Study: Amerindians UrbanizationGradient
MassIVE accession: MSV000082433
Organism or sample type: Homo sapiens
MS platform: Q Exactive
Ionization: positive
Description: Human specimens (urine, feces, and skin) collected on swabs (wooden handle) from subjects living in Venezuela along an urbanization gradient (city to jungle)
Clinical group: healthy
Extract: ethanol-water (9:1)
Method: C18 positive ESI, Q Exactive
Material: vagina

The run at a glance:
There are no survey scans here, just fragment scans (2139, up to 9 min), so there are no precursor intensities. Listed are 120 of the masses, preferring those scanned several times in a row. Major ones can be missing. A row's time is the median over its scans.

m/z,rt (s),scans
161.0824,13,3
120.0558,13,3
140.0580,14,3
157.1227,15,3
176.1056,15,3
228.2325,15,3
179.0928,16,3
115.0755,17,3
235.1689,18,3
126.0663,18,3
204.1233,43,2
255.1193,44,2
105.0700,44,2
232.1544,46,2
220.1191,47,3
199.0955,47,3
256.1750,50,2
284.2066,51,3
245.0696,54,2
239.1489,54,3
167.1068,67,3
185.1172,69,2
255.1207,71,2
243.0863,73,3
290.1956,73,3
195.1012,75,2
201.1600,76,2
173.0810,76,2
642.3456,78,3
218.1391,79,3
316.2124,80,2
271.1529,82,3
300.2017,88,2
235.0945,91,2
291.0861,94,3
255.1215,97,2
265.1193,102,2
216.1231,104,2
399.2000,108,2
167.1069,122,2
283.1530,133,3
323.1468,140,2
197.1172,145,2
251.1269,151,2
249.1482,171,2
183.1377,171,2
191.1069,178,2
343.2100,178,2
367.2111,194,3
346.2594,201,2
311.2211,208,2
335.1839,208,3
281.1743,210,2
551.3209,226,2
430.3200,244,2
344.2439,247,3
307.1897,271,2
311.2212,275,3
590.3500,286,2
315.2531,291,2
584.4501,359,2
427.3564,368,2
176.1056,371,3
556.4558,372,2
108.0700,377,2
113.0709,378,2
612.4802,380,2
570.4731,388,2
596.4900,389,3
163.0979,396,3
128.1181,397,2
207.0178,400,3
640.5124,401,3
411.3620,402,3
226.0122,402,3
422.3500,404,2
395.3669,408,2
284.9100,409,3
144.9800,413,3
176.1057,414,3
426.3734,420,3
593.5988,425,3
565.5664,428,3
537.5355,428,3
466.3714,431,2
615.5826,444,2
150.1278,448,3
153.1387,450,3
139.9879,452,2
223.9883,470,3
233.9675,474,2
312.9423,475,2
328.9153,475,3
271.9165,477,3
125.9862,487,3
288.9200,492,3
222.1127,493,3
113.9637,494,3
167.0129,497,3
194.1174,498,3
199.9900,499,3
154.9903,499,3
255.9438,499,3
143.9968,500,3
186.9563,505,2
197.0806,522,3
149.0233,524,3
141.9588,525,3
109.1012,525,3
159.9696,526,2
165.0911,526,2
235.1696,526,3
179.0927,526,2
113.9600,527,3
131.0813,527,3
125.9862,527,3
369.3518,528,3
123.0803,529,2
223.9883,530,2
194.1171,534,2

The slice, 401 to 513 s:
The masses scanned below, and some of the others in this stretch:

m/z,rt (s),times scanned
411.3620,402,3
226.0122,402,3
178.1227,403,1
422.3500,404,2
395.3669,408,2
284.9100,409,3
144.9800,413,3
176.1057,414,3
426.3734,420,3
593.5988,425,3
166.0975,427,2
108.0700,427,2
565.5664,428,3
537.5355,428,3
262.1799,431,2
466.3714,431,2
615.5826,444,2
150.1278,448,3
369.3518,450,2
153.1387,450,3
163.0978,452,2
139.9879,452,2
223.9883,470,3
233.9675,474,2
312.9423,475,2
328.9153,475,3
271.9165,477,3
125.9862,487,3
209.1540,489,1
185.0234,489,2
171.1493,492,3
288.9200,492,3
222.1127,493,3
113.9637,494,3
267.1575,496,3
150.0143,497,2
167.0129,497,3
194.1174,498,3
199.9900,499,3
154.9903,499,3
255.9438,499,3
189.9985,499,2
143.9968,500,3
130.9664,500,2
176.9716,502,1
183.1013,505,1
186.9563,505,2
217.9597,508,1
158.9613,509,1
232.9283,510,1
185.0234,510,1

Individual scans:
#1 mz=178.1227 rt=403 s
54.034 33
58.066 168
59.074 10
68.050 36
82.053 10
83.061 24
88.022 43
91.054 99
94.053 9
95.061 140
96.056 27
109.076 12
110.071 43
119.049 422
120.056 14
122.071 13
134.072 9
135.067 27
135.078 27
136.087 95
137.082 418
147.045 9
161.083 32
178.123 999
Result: Composition C11H16NO+; not identified further.

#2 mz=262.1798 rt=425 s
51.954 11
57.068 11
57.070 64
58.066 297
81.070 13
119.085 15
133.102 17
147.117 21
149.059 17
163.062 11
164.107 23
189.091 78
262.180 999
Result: Tentative composition C16H24NO2+.
Assigned peaks:
  262.180: precursor
  189.091: C12H13O2+ loss of C4H11N
  164.107: C10H14NO+ loss of C6H10O
  149.059: C9H9O2+
  147.117: C11H15+
  119.085: C9H11+
  81.070: C6H9+
  58.066: C3H8N+
  57.070: C4H9+

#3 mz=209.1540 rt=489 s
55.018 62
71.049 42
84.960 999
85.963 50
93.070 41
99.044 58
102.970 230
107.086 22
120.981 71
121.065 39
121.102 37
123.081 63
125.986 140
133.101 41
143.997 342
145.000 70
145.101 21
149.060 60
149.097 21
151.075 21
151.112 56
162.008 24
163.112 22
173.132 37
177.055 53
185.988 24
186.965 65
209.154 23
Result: Composition C13H21O2+; not identified further. This scan alone may not settle the call. Much of the strong signal is not assigned to this ion.

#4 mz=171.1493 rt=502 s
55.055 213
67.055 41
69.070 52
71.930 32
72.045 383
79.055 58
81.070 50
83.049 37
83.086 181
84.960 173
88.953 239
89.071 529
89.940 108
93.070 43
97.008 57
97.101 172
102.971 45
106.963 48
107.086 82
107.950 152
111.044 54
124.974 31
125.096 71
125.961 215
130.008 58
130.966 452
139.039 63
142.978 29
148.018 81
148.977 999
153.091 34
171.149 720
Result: Tentative composition C9H19N2O+. Much of the strong signal is not assigned to this ion.

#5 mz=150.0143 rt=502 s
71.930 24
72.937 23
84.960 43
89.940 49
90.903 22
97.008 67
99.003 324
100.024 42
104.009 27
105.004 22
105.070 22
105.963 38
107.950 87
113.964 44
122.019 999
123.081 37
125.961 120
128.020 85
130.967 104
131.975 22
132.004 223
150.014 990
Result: Neutral losses: H2O to 132.004, CO to 122.019.

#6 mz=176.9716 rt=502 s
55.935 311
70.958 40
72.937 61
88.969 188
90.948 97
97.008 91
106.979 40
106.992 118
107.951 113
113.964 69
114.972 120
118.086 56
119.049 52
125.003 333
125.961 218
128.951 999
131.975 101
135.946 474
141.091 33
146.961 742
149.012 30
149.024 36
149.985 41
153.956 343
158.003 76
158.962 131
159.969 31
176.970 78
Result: Reads as inorganic or metal-containing ion.

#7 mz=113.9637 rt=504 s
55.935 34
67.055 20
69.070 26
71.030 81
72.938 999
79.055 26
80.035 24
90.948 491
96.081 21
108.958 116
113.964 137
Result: Probably not a sample metabolite as such: iron adduct ion, FeC2H4NO+.

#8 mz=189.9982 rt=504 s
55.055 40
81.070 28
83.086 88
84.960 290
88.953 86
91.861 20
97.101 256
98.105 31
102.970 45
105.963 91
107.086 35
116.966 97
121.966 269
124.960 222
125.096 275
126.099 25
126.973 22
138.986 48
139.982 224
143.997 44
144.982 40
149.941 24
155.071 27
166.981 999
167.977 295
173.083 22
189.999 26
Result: Reads as inorganic or metal-containing ion.

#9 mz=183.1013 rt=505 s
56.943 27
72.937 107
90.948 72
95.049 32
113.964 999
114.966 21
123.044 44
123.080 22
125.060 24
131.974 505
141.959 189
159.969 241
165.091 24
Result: Reads as inorganic or metal-containing ion.

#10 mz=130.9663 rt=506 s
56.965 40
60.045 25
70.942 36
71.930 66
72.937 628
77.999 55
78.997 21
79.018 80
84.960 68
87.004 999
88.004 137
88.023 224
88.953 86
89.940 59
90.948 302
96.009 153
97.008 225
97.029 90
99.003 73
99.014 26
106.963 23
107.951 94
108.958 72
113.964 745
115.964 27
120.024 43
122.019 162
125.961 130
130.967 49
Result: Probably not a sample metabolite as such: iron adduct ion, FeC2H5NO2+.

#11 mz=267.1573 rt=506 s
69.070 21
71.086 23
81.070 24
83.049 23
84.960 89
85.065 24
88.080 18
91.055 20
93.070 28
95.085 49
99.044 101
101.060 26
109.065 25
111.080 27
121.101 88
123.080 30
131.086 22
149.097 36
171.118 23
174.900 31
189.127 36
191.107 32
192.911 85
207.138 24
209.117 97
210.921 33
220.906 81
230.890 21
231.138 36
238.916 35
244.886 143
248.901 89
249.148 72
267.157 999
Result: Neutral losses: H2O to 249.148. Low-mass fragments fit 101.060 C5H9O2+, 95.085 C7H11+, 93.070 C7H9+, 81.070 C6H9+, 71.086 C5H11+, 69.070 C5H9+.

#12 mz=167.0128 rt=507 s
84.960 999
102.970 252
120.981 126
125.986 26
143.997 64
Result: Reads as inorganic or metal-containing ion.

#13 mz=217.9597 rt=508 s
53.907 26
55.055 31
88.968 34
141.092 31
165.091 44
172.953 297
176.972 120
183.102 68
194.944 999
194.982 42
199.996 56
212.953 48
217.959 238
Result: Reads as inorganic or metal-containing ion.

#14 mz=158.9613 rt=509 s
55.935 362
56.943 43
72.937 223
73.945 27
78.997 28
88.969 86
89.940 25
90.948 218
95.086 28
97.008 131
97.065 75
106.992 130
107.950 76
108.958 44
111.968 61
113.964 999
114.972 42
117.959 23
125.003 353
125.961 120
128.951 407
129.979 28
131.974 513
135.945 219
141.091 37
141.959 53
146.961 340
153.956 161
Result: Reads as salt cluster ion.

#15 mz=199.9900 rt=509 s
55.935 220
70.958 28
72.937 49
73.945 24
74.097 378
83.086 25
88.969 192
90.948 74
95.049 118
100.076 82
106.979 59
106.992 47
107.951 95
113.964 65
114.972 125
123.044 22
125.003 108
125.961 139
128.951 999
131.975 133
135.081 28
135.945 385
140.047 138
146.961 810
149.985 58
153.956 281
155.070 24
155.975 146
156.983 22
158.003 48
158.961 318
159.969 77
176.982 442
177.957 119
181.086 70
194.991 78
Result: Reads as inorganic or metal-containing ion.

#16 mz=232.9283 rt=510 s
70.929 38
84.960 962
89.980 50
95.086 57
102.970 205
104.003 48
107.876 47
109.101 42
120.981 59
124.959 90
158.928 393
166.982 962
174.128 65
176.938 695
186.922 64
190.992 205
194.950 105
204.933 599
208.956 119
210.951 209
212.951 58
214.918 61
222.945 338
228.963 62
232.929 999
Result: Reads as inorganic or metal-containing ion.

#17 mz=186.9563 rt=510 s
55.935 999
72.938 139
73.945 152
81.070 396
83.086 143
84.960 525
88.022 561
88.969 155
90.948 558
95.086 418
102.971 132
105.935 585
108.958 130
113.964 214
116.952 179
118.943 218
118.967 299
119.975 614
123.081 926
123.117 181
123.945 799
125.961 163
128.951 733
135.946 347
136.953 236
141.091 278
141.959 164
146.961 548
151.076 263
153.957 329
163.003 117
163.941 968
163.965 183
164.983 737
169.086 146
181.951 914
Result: Reads as inorganic or metal-containing ion.

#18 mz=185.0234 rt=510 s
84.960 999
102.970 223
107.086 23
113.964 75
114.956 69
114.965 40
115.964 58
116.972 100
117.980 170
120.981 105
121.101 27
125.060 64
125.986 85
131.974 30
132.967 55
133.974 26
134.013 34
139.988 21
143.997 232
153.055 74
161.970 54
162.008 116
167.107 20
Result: Reads as inorganic or metal-containing ion.

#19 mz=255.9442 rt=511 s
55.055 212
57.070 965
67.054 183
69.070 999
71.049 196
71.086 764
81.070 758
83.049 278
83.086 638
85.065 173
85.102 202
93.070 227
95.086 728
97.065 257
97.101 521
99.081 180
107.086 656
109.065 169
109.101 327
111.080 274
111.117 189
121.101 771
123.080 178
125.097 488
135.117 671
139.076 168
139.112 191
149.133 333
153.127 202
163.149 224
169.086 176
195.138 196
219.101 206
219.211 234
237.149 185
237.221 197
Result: Reads as inorganic or metal-containing ion. This scan alone may not settle the call.

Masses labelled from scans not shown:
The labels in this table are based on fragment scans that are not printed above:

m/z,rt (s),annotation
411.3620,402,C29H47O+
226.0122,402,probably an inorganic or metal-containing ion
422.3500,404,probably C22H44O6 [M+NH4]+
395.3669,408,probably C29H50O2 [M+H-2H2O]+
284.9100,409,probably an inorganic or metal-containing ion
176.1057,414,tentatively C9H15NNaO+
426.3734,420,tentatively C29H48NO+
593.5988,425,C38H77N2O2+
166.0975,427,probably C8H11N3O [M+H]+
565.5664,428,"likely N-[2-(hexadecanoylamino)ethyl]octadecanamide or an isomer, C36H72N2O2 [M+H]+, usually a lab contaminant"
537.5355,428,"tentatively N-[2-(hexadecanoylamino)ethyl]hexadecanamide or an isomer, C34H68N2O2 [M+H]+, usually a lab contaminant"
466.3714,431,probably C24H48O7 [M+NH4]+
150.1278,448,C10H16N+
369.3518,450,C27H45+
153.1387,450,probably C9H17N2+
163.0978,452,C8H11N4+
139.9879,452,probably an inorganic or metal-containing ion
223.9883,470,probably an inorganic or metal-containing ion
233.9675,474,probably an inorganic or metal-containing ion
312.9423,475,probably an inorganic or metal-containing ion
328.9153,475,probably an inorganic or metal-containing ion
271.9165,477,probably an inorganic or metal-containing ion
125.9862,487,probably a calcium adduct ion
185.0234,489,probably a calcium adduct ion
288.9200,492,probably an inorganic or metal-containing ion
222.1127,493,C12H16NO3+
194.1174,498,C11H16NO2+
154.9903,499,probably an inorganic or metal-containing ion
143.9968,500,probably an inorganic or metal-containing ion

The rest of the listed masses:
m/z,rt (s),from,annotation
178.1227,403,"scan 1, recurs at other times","probably C11H16NO+ (perhaps background, or a peak's tail)"
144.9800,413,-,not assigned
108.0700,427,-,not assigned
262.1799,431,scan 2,tentatively C16H24NO2+
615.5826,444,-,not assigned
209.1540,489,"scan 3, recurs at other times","probably C13H21O2+ (the spectrum may be mixed) (perhaps background, or a peak's tail)"
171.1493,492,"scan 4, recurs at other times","tentatively C9H19N2O+ (the spectrum may be mixed) (perhaps background, or a peak's tail)"
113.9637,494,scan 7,probably an iron adduct ion
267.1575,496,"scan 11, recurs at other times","not assigned (perhaps background, or a peak's tail)"
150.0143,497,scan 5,not assigned
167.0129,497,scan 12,probably an inorganic or metal-containing ion
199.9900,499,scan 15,probably an inorganic or metal-containing ion
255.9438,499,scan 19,probably an inorganic or metal-containing ion
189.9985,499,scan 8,probably an inorganic or metal-containing ion
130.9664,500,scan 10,probably an iron adduct ion
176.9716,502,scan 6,probably an inorganic or metal-containing ion
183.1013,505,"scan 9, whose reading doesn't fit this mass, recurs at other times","not assigned (perhaps background, or a peak's tail)"
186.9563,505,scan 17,probably an inorganic or metal-containing ion
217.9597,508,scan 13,probably an inorganic or metal-containing ion
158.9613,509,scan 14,probably a salt cluster ion
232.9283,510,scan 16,probably an inorganic or metal-containing ion
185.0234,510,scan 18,probably an inorganic or metal-containing ion